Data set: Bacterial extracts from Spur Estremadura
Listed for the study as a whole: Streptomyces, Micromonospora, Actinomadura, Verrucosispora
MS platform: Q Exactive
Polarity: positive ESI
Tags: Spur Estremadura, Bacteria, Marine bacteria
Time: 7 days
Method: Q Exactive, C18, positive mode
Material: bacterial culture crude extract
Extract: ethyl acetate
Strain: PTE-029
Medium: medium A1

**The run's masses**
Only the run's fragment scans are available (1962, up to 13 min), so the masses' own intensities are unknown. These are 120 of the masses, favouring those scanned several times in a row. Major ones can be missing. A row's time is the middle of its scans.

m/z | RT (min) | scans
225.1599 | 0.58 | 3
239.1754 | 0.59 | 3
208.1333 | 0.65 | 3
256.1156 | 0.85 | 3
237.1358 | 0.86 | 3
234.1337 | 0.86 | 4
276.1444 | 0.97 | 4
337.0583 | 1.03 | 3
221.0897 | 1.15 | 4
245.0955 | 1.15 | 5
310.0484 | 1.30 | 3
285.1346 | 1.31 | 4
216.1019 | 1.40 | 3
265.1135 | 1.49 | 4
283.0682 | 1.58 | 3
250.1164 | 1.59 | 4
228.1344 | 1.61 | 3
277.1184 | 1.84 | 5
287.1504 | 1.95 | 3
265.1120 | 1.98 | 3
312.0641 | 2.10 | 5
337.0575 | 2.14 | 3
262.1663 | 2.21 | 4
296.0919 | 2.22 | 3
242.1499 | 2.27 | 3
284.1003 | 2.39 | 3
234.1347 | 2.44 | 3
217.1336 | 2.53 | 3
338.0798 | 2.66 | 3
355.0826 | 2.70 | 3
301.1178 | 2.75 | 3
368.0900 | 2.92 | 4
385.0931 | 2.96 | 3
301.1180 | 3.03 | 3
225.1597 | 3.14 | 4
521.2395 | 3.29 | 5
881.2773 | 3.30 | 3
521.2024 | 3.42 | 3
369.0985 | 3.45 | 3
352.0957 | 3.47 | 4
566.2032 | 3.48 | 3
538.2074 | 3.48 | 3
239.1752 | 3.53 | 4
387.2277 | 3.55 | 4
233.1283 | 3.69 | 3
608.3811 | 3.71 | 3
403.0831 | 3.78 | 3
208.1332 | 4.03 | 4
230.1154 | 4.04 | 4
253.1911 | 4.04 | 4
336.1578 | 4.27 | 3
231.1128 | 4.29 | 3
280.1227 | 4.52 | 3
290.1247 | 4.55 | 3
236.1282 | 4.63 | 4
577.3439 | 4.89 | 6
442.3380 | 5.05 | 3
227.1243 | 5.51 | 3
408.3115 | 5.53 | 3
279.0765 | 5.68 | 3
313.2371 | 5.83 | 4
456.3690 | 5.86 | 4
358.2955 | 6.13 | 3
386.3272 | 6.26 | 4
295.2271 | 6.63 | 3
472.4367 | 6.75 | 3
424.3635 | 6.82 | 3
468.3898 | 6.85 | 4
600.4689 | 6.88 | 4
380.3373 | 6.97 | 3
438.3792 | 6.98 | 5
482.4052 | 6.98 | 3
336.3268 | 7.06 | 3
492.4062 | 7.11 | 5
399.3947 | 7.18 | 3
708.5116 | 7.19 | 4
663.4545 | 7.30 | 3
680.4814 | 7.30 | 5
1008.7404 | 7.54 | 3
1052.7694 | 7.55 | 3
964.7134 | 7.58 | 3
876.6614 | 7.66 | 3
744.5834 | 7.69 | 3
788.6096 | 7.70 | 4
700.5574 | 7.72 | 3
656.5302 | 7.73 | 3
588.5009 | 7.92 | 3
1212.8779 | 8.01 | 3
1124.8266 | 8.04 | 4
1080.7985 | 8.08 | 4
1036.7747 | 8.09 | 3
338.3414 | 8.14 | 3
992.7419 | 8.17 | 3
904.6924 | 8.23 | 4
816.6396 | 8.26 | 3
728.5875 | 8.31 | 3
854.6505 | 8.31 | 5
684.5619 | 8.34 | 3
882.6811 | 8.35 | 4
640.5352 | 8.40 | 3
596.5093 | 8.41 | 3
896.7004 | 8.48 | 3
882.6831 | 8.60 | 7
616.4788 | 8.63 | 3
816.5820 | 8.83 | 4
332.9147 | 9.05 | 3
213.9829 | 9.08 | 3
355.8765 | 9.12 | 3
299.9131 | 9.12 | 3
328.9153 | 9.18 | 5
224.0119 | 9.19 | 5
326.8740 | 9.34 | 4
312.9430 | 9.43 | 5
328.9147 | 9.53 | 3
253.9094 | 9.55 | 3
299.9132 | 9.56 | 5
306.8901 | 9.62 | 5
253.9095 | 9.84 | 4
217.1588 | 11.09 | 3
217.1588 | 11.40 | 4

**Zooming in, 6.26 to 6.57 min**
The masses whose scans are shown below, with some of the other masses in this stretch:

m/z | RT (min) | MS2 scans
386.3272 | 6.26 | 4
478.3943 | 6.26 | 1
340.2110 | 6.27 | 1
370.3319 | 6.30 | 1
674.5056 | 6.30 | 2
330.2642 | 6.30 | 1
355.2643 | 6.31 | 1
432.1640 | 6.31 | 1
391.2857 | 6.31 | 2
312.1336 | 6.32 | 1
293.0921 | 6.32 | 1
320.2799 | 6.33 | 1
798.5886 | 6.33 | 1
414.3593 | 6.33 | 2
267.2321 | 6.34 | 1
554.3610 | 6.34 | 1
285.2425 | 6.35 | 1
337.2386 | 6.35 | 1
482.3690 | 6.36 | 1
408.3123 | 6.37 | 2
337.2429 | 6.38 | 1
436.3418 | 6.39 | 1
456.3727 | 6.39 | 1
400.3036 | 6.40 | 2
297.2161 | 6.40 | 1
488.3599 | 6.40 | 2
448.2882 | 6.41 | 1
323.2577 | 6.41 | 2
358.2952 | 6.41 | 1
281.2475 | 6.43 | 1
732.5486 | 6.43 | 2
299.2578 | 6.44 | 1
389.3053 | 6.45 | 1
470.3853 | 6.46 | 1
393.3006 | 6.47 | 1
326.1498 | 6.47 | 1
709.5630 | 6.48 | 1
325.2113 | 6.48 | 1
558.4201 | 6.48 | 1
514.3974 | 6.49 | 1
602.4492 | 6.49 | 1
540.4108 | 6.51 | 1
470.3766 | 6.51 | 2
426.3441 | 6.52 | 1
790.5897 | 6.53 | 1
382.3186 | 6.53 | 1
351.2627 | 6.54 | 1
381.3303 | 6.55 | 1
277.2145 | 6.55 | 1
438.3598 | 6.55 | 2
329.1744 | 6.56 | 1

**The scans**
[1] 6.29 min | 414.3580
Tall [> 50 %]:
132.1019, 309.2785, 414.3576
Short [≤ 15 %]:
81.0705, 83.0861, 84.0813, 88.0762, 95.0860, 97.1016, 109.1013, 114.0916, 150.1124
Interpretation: The ion is C24H48NO4+.
Peak formulas, by exact mass: 88.0762 C4H10NO+ | 114.0916 C6H12NO+ | 132.1019 C6H14NO2+ | 150.1124 C6H16NO3+ | 309.2785 C20H37O2+ (C4H11NO2 lost) | 414.3576 C24H48NO4+ precursor

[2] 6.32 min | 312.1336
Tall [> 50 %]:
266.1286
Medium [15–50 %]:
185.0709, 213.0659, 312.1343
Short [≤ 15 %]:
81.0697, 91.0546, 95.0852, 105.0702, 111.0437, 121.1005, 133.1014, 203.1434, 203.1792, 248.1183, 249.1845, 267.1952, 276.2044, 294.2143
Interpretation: Likely formula C17H17N3O3 ([M+H]+, ion C17H18N3O3+).
Candidates for C17H17N3O3 [M+H]+, with the chance of each: CC(C)C(NC(=O)c1cc2c(cn1)[nH]c1ccccc12)C(=O)O: 31% | CC(C)C(NC(=O)c1nccc2c1[nH]c1ccccc12)C(=O)O (in silico): 9% | something else: 60%
Peak formulas, by exact mass: 105.0702 C8H9+ | 185.0709 C11H9N2O+ (C6H9NO2 lost) | 213.0659 C12H9N2O2+ (C5H9NO lost) | 248.1183 C16H14N3+ (CH2O2 + H2O lost) | 266.1286 C16H16N3O+ (CH2O2 lost) | 312.1343 C17H18N3O3+ precursor

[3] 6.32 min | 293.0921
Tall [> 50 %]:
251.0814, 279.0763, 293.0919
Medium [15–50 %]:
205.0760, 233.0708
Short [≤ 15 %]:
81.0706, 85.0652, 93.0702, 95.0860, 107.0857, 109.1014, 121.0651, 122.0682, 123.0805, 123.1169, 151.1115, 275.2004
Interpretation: Likely formula C17H12N2O3 ([M+H]+, ion C17H13N2O3+).
Candidates for C17H12N2O3 [M+H]+, with the chance of each: methyl 1-(furan-3-yl)-9H-pyrido[3,4-b]indole-3-carboxylate, COC(=O)c1cc2c([nH]c3ccccc32)c(-c2ccoc2)n1: 38% | methyl 1-(furan-2-yl)-9H-pyrido[3,4-b]indole-3-carboxylate, COC(=O)c1cc2c([nH]c3ccccc32)c(-c2ccco2)n1: 21% | something else: 41%
Peak formulas, by exact mass: 205.0760 C14H9N2+ (C3H4O3 lost) | 233.0708 C15H9N2O+ (C2H4O2 lost) | 251.0814 C15H11N2O2+ (C2H2O lost) | 279.0763 C16H11N2O3+ (CH2 lost) | 293.0919 C17H13N2O3+ precursor

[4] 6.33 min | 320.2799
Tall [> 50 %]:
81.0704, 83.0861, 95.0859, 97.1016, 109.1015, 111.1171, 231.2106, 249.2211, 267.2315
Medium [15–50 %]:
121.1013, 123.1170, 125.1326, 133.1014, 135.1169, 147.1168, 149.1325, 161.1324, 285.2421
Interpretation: Ion formula probably C17H38NO4+.
Peak formulas, by exact mass: 81.0704 C6H9+ | 83.0861 C6H11+ | 95.0859 C7H11+ | 97.1016 C7H13+ | 109.1015 C8H13+ | 111.1171 C8H15+ | 121.1013 C9H13+ | 123.1170 C9H15+ | 125.1326 C9H17+ | 133.1014 C10H13+ | 135.1169 C10H15+ | 147.1168 C11H15+ | 149.1325 C11H17+ | 161.1324 C12H17+ | 231.2106 C17H27+ | 249.2211 C17H29O+ | 267.2315 C17H31O2+ (2 H2O + NH3 lost) | 285.2421 C17H33O3+ (H2O + NH3 lost)

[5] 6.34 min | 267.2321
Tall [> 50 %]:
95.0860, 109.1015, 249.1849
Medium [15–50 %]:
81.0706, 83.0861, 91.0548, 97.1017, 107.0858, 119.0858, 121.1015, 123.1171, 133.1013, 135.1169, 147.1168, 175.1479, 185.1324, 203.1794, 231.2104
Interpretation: The ion is C17H31O2+.
Peak formulas, by exact mass: 81.0706 C6H9+ (C11H22O2 lost) | 83.0861 C6H11+ (C11H20O2 lost) | 91.0548 C7H7+ | 95.0860 C7H11+ (C10H20O2 lost) | 97.1017 C7H13+ (C10H18O2 lost) | 107.0858 C8H11+ (C9H20O2 lost) | 109.1015 C8H13+ (C9H18O2 lost) | 119.0858 C9H11+ | 121.1015 C9H13+ (C8H18O2 lost) | 123.1171 C9H15+ (C8H16O2 lost) | 133.1013 C10H13+ | 135.1169 C10H15+ (C7H16O2 lost) | 203.1794 C15H23+ | 231.2104 C17H27+ (2 H2O lost)

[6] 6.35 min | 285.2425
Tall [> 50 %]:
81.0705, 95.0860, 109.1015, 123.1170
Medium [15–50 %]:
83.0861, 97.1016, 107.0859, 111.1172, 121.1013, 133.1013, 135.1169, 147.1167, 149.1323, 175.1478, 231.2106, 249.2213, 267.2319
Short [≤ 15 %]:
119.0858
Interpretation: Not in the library, but it fragments like 16-hydroxypalmitic acid (O=C(O)CCCCCCCCCCCCCCCO) offset by +12.0000 = +C. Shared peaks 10, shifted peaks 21. Likely C17H32O3, observed as [M+H]+. The link is tentative.
Peak formulas, by exact mass: 81.0705 C6H9+ | 83.0861 C6H11+ | 95.0860 C7H11+ (C10H22O3 lost) | 97.1016 C7H13+ (C10H20O3 lost) | 107.0859 C8H11+ | 109.1015 C8H13+ (C9H20O3 lost) | 111.1172 C8H15+ (C9H18O3 lost) | 119.0858 C9H11+ | 121.1013 C9H13+ | 123.1170 C9H15+ (C8H18O3 lost) | 133.1013 C10H13+ | 135.1169 C10H15+ | 147.1167 C11H15+ | 149.1323 C11H17+ | 231.2106 C17H27+ (3 H2O lost) | 249.2213 C17H29O+ (2 H2O lost) | 267.2319 C17H31O2+ (H2O lost)

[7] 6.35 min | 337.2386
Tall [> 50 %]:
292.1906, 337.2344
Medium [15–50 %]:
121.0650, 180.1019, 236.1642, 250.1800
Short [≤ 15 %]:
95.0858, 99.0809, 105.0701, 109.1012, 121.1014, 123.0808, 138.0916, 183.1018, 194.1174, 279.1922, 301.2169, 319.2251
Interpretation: Low-mass fragments fit 123.0808 C8H11O+, 121.1014 C9H13+, 121.0650 C8H9O+, 109.1012 C8H13+, 99.0809 C6H11O+, 95.0858 C7H11+.

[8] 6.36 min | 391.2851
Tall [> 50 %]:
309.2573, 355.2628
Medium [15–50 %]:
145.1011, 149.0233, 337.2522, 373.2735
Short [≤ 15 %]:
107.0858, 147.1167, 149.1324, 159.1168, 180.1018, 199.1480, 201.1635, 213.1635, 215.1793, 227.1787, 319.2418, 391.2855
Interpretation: [M+H]+ of 12-Ketolithocholic acid (C24H38O4); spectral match. CC(CCC(=O)O)C1CCC2C3CCC4CC(O)CCC4(C)C3CC(=O)C12C.
Peak formulas, by exact mass: 107.0858 C8H11+ | 145.1011 C11H13+ | 147.1167 C11H15+ | 149.1324 C11H17+ | 159.1168 C12H15+ | 199.1480 C15H19+ (C9H20O4 lost) | 201.1635 C15H21+ (C9H18O4 lost) | 213.1635 C16H21+ (C8H18O4 lost) | 215.1793 C16H23+ (C8H16O4 lost) | 227.1787 C17H23+ (C7H16O4 lost) | 309.2573 C23H33+ | 319.2418 C24H31+ | 337.2522 C24H33O+ (3 H2O lost) | 355.2628 C24H35O2+ (2 H2O lost) | 373.2735 C24H37O3+ (H2O lost) | 391.2855 C24H39O4+ precursor

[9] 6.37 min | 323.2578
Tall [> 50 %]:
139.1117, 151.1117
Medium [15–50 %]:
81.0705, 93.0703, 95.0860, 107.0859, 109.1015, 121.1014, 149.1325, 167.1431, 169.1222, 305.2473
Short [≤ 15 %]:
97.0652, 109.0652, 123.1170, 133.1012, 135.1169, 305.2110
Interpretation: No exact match. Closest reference: FA 18:1;O2 ([M+H-H2O]+ 297.2424), shifted by +26.0157 (+C2H2). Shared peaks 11, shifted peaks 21. That gives C20H35O3+. The scaffold is a hypothesis.
Peak formulas, by exact mass: 81.0705 C6H9+ | 93.0703 C7H9+ | 95.0860 C7H11+ | 97.0652 C6H9O+ | 107.0859 C8H11+ | 109.0652 C7H9O+ | 109.1015 C8H13+ | 121.1014 C9H13+ | 123.1170 C9H15+ | 133.1012 C10H13+ (C10H22O3 lost) | 135.1169 C10H15+ (C10H20O3 lost) | 139.1117 C9H15O+ (C11H20O2 lost) | 149.1325 C11H17+ (C9H18O3 lost) | 151.1117 C10H15O+ (C10H20O2 lost) | 305.2473 C20H33O2+ (H2O lost)

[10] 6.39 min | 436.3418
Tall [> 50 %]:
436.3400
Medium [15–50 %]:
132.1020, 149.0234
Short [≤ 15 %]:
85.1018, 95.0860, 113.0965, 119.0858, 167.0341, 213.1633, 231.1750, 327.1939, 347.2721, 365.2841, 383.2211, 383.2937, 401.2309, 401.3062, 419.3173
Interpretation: The ion is C26H46NO4+.
Peak formulas, by exact mass: 85.1018 C6H13+ | 95.0860 C7H11+ | 113.0965 C7H13O+ | 119.0858 C9H11+ | 149.0234 C8H5O3+ | 167.0341 C8H7O4+ | 213.1633 C16H21+ | 231.1750 C16H23O+ | 347.2721 C26H35+ | 365.2841 C26H37O+ | 383.2937 C26H39O2+ (2 H2O + NH3 lost) | 401.3062 C26H41O3+ (H2O + NH3 lost) | 419.3173 C26H43O4+ (NH3 lost) | 436.3400 C26H46NO4+ precursor

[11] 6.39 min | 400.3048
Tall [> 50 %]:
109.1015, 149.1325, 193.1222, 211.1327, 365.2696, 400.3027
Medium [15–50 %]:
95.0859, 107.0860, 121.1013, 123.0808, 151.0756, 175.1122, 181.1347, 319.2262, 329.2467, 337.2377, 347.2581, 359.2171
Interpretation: Tentative formulas, best first: C22H42NO5+, score 0.74. Assuming C22H42NO5+: fragment formulas: 365.2696 C22H37O4+, 347.2581 C22H35O3+, 337.2377 C20H33O4+, 329.2467 C22H33O2+, 319.2262 C20H31O3+, 211.1327 C12H19O3+, 193.1222 C12H17O2+, 175.1122 C12H15O+, 151.0756 C9H11O2+, 149.1325 C11H17+, 123.0808 C8H11O+, 121.1013 C9H13+, 109.1015 C8H13+, 107.0860 C8H11+, 95.0859 C7H11+.

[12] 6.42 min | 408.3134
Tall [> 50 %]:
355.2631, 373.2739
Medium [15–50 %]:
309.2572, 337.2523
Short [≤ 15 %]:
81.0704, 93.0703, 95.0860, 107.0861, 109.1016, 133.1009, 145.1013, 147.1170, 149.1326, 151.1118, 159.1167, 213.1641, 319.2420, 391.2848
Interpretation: Elutes with scan 8, and together they fit one molecule, C24H38O4, as [M+H]+ there and [M+NH4]+ here. Level 3: C24H38O4 | [M+NH4]+ | 12-Ketolithocholic acid or isomer | CC(CCC(=O)O)C1CCC2C3CCC4CC(O)CCC4(C)C3CC(=O)C12C.
Peak formulas, by exact mass: 81.0704 C6H9+ | 93.0703 C7H9+ | 95.0860 C7H11+ | 107.0861 C8H11+ | 109.1016 C8H13+ | 133.1009 C10H13+ | 145.1013 C11H13+ | 147.1170 C11H15+ | 149.1326 C11H17+ | 159.1167 C12H15+ | 213.1641 C16H21+ | 309.2572 C23H33+ | 337.2523 C24H33O+ | 355.2631 C24H35O2+ (2 H2O + NH3 lost) | 373.2739 C24H37O3+ (H2O + NH3 lost) | 391.2848 C24H39O4+ (NH3 lost)

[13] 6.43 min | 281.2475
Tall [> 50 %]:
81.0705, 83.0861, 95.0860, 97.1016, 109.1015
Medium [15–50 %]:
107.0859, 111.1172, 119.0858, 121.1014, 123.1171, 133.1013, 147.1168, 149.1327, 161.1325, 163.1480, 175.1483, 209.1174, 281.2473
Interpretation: The ion is C18H33O2+. Class: Fatty Acyls.
Peak formulas, by exact mass: 81.0705 C6H9+ | 83.0861 C6H11+ (C12H22O2 lost) | 95.0860 C7H11+ (C11H22O2 lost) | 97.1016 C7H13+ (C11H20O2 lost) | 107.0859 C8H11+ (C10H22O2 lost) | 109.1015 C8H13+ (C10H20O2 lost) | 111.1172 C8H15+ (C10H18O2 lost) | 119.0858 C9H11+ | 121.1014 C9H13+ (C9H20O2 lost) | 123.1171 C9H15+ (C9H18O2 lost) | 133.1013 C10H13+ | 147.1168 C11H15+ | 149.1327 C11H17+ (C7H16O2 lost) | 163.1480 C12H19+ (C6H14O2 lost) | 281.2473 C18H33O2+ precursor

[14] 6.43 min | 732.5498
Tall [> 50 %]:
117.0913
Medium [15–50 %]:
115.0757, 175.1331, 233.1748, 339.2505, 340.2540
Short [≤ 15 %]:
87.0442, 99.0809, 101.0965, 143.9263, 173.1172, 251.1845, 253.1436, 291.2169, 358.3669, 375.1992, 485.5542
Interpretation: [M+NH4]+ of C36H74O13, probably PPG (12), CC(O)COC(C)COC(C)COC(C)COC(C)COC(C)COC(C)COC(C)COC(C)COC(C)COC(C)COC(C)CO.
Candidates for C36H74O13 [M+NH4]+, with the chance of each: PPG (12), CC(O)COC(C)COC(C)COC(C)COC(C)COC(C)COC(C)COC(C)COC(C)COC(C)COC(C)COC(C)CO: 86% | something else: 14%
Peak formulas, by exact mass: 99.0809 C6H11O+ | 101.0965 C6H13O+ | 115.0757 C6H11O2+ | 117.0913 C6H13O2+ | 175.1331 C9H19O3+ | 233.1748 C12H25O4+

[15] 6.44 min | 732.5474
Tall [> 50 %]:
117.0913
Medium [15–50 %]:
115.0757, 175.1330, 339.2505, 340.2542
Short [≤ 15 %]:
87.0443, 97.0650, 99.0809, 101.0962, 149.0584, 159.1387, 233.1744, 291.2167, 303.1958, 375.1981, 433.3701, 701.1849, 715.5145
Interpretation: [M+NH4]+ of C36H74O13, probably PPG (12), CC(O)COC(C)COC(C)COC(C)COC(C)COC(C)COC(C)COC(C)COC(C)COC(C)COC(C)COC(C)CO.
Candidates for C36H74O13 [M+NH4]+, with the chance of each: PPG (12), CC(O)COC(C)COC(C)COC(C)COC(C)COC(C)COC(C)COC(C)COC(C)COC(C)COC(C)COC(C)CO: 86% | something else: 14%
Peak formulas, by exact mass: 99.0809 C6H11O+ | 101.0962 C6H13O+ | 115.0757 C6H11O2+ | 117.0913 C6H13O2+ | 175.1330 C9H19O3+ | 233.1744 C12H25O4+ | 291.2167 C15H31O5+

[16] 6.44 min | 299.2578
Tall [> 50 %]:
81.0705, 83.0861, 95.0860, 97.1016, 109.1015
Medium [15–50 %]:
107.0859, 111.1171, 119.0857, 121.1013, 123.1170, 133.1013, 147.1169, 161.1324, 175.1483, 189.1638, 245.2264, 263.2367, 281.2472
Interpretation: The ion is C18H35O3+.
Peak formulas, by exact mass: 81.0705 C6H9+ | 83.0861 C6H11+ | 95.0860 C7H11+ | 97.1016 C7H13+ | 107.0859 C8H11+ | 109.1015 C8H13+ (C10H22O3 lost) | 111.1171 C8H15+ (C10H20O3 lost) | 119.0857 C9H11+ | 121.1013 C9H13+ | 123.1170 C9H15+ (C9H20O3 lost) | 133.1013 C10H13+ | 147.1169 C11H15+ | 161.1324 C12H17+ | 245.2264 C18H29+ (3 H2O lost) | 263.2367 C18H31O+ (2 H2O lost) | 281.2472 C18H33O2+ (H2O lost)

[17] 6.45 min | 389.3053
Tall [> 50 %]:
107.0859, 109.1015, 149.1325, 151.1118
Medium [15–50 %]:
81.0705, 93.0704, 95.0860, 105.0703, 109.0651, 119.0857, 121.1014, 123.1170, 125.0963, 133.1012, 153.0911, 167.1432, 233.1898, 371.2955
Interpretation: The ion is C25H41O3+.
Peak formulas, by exact mass: 81.0705 C6H9+ | 93.0704 C7H9+ | 95.0860 C7H11+ | 105.0703 C8H9+ | 107.0859 C8H11+ | 109.0651 C7H9O+ | 109.1015 C8H13+ | 119.0857 C9H11+ | 121.1014 C9H13+ | 123.1170 C9H15+ | 125.0963 C8H13O+ | 133.1012 C10H13+ | 149.1325 C11H17+ | 151.1118 C10H15O+ | 153.0911 C9H13O2+ | 167.1432 C11H19O+ | 233.1898 C16H25O+ (C9H16O2 lost) | 371.2955 C25H39O2+ (H2O lost)

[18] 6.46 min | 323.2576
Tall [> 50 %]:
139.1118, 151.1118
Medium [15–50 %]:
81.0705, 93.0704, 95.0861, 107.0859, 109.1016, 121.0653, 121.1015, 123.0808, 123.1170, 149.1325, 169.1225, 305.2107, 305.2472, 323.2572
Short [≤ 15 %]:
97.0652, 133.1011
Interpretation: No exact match. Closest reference: FA 18:1;O2 ([M+H-H2O]+ 297.2424), shifted by +26.0157 (+C2H2). (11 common, 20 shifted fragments) That gives C20H35O3+. The link is tentative.
Peak formulas, by exact mass: 81.0705 C6H9+ | 93.0704 C7H9+ | 95.0861 C7H11+ | 97.0652 C6H9O+ | 107.0859 C8H11+ | 109.1016 C8H13+ | 121.1015 C9H13+ | 123.0808 C8H11O+ | 123.1170 C9H15+ | 133.1011 C10H13+ (C10H22O3 lost) | 139.1118 C9H15O+ (C11H20O2 lost) | 149.1325 C11H17+ (C9H18O3 lost) | 151.1118 C10H15O+ (C10H20O2 lost) | 305.2472 C20H33O2+ (H2O lost) | 323.2572 C20H35O3+ precursor

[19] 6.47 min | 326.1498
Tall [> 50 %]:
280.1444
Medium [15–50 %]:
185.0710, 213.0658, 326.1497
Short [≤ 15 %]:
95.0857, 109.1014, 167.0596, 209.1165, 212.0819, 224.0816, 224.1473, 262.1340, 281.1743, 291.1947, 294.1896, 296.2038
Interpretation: Likely formula C18H19N3O3 ([M+H]+, ion C18H20N3O3+).
Candidates for C18H19N3O3 [M+H]+, with the chance of each: CCC(C)C(NC(=O)c1cc2c(cn1)[nH]c1ccccc12)C(=O)O: 5% | CC(C)CC(NC(=O)c1nccc2c1[nH]c1ccccc12)C(=O)O (in silico): 4% | CC(C)CC(NC(=O)c1cc2c(cn1)[nH]c1ccccc12)C(=O)O: 3% | something else: 88%
Peak formulas, by exact mass: 185.0710 C11H9N2O+ (C7H11NO2 lost) | 212.0819 C12H10N3O+ (C6H10O2 lost) | 213.0658 C12H9N2O2+ (C6H11NO lost) | 280.1444 C17H18N3O+ (CH2O2 lost) | 326.1497 C18H20N3O3+ precursor

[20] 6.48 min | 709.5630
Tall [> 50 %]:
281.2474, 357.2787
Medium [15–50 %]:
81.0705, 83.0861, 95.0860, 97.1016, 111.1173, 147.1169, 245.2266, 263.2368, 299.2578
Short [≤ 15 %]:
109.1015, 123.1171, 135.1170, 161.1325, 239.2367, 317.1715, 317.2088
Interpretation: Low-mass fragments fit 161.1325 C12H17+, 147.1169 C11H15+, 135.1170 C10H15+, 123.1171 C9H15+, 111.1173 C8H15+, 109.1015 C8H13+, 97.1016 C7H13+, 95.0860 C7H11+, 83.0861 C6H11+, 81.0705 C6H9+.

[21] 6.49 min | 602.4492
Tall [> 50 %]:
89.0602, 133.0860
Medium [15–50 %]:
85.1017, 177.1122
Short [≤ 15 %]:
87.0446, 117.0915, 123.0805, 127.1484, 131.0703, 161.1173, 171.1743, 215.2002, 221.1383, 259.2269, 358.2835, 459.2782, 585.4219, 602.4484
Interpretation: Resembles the [M+NH4]+ spectrum of Polidocanol (CCCCCCCCCCCCOCCOCCOCCOCCOCCOCCOCCOCCOCCO, m/z 600.4681); the precursor differs by +O -CH2. (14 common, 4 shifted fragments) So [M+NH4]+ of C29H60O11. The link is tentative.
Peak formulas, by exact mass: 85.1017 C6H13+ | 87.0446 C4H7O2+ | 89.0602 C4H9O2+ | 117.0915 C6H13O2+ | 127.1484 C9H19+ | 131.0703 C6H11O3+ | 133.0860 C6H13O3+ | 161.1173 C8H17O3+ | 171.1743 C11H23O+ | 177.1122 C8H17O4+ | 215.2002 C13H27O2+ | 221.1383 C10H21O5+ | 259.2269 C15H31O3+ | 585.4219 C29H61O11+ (NH3 lost) | 602.4484 C29H64NO11+ precursor

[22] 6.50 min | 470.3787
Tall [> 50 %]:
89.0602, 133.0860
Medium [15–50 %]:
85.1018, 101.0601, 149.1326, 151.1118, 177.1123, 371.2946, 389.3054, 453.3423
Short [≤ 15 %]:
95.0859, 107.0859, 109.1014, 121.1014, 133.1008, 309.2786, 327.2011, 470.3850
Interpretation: Low-mass fragments fit 149.1326 C11H17+, 133.1008 C10H13+, 133.0860 C6H13O3+, 121.1014 C9H13+, 109.1014 C8H13+, 107.0859 C8H11+, 101.0601 C5H9O2+, 95.0859 C7H11+, 89.0602 C4H9O2+, 85.1018 C6H13+.

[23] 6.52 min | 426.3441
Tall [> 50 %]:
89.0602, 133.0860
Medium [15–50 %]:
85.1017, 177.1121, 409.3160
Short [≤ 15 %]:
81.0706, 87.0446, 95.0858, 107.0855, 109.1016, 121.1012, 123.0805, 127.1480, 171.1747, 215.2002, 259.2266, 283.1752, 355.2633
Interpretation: Likely formula C21H44O7 ([M+NH4]+, ion C21H48NO7+).
Candidates for C21H44O7 [M+NH4]+, with the chance of each: CCCCCCCCCOCCOCCOCCOCCOCCOCCO: 49% | something else: 51%
Peak formulas, by exact mass: 85.1017 C6H13+ | 89.0602 C4H9O2+ | 109.1016 C8H13+ | 121.1012 C9H13+ | 123.0805 C8H11O+ | 133.0860 C6H13O3+ | 171.1747 C11H23O+ | 177.1121 C8H17O4+ | 215.2002 C13H27O2+ | 283.1752 C12H27O7+ (C9H21N lost) | 409.3160 C21H45O7+ (NH3 lost)

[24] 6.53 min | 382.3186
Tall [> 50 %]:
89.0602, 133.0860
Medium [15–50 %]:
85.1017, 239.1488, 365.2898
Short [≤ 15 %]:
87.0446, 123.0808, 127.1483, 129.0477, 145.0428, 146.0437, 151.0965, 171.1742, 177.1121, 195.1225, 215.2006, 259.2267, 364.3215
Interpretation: Likely formula C19H40O6 ([M+NH4]+, ion C19H44NO6+).
Peak formulas, by exact mass: 85.1017 C6H13+ | 87.0446 C4H7O2+ | 89.0602 C4H9O2+ | 127.1483 C9H19+ | 133.0860 C6H13O3+ | 171.1742 C11H23O+ | 177.1121 C8H17O4+ | 195.1225 C8H19O5+ (C11H25NO lost) | 239.1488 C10H23O6+ (C9H21N lost) | 365.2898 C19H41O6+ (NH3 lost)

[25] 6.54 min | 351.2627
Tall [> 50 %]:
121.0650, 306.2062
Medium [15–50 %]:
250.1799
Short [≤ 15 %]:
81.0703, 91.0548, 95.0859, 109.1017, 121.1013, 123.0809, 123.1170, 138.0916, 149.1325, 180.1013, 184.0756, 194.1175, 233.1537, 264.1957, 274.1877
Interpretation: Tentative formulas, best first: C20H35N2O3+, score 0.21. Precursor loses C2H7N to 306.2062. Low-mass fragments fit 138.0916 C8H12NO+, 121.0650 C8H9O+, 109.1017 C8H13+.

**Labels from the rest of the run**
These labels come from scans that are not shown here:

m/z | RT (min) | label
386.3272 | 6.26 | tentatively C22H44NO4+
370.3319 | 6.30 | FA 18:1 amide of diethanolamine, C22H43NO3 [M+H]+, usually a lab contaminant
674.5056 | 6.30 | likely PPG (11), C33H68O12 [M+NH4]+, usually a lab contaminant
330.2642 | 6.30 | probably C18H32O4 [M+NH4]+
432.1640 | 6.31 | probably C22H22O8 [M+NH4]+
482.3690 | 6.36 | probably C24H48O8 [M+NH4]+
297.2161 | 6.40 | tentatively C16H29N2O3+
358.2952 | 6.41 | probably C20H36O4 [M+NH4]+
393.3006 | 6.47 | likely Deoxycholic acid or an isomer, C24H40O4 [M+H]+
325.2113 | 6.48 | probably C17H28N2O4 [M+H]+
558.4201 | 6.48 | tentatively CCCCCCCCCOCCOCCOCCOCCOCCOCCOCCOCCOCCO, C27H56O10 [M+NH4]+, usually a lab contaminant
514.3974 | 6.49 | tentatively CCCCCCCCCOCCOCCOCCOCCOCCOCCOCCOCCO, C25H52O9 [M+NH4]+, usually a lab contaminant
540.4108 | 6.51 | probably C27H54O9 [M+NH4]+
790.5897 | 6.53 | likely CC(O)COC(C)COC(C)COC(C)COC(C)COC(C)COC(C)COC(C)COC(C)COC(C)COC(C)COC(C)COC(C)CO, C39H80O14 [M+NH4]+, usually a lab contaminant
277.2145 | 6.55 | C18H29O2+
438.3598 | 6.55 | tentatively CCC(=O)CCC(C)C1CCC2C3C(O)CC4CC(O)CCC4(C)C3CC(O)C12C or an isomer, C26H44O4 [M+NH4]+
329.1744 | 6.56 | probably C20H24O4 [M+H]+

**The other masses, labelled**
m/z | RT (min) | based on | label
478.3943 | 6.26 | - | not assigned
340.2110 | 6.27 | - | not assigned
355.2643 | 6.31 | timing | probably [M+H-2H2O]+ of the molecule that gives 391.2857 (putatively 12-Ketolithocholic acid)
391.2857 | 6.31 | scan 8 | putatively 12-Ketolithocholic acid, C24H38O4 [M+H]+
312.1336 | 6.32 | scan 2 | probably C17H17N3O3 [M+H]+
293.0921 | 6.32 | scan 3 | probably C17H12N2O3 [M+H]+
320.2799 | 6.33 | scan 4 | tentatively C17H38NO4+
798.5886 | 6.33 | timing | probably [2M+NH4]+ of the molecule that gives 391.2857 (putatively 12-Ketolithocholic acid)
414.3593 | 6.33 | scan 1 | C24H48NO4+
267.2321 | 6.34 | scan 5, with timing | probably [M+H-H2O]+ of the molecule that gives 285.2425 (C17H32O3)
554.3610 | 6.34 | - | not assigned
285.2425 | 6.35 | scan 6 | probably C17H32O3 [M+H]+
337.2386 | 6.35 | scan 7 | not assigned
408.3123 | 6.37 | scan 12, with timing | probably [M+NH4]+ of the molecule that gives 391.2857 (putatively 12-Ketolithocholic acid)
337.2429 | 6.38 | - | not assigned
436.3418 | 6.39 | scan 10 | C26H46NO4+
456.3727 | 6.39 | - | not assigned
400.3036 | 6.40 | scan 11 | not assigned
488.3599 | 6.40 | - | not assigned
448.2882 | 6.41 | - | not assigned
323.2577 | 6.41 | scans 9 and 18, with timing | probably [M+H-H2O]+ of the molecule that gives 358.2952 (C20H36O4)
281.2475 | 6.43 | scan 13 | C18H33O2+
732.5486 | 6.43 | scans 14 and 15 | likely PPG (12), C36H74O13 [M+NH4]+, usually a lab contaminant
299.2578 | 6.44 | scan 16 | C18H35O3+
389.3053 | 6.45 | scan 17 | C25H41O3+
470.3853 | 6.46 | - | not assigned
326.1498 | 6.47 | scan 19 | probably C18H19N3O3 [M+H]+
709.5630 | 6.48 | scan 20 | not assigned
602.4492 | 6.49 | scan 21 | probably C29H60O11 [M+NH4]+
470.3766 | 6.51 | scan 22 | not assigned
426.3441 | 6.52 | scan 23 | probably C21H44O7 [M+NH4]+
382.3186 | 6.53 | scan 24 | probably C19H40O6 [M+NH4]+
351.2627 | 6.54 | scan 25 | not assigned
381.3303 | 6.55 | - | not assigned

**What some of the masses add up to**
- At 6.31 min, 4 masses probably come from one molecule, putatively 12-Ketolithocholic acid (C24H38O4): 391.2857 [M+H]+, 408.3123 [M+NH4]+, 355.2643 [M+H-2H2O]+ and 798.5886 [2M+NH4]+.
- At 6.35 min, 2 masses probably come from one molecule, C17H32O3: 285.2425 [M+H]+ and 267.2321 [M+H-H2O]+.
- At 6.41 min, 2 masses probably come from one molecule, C20H36O4: 358.2952 [M+NH4]+ and 323.2577 [M+H-H2O]+.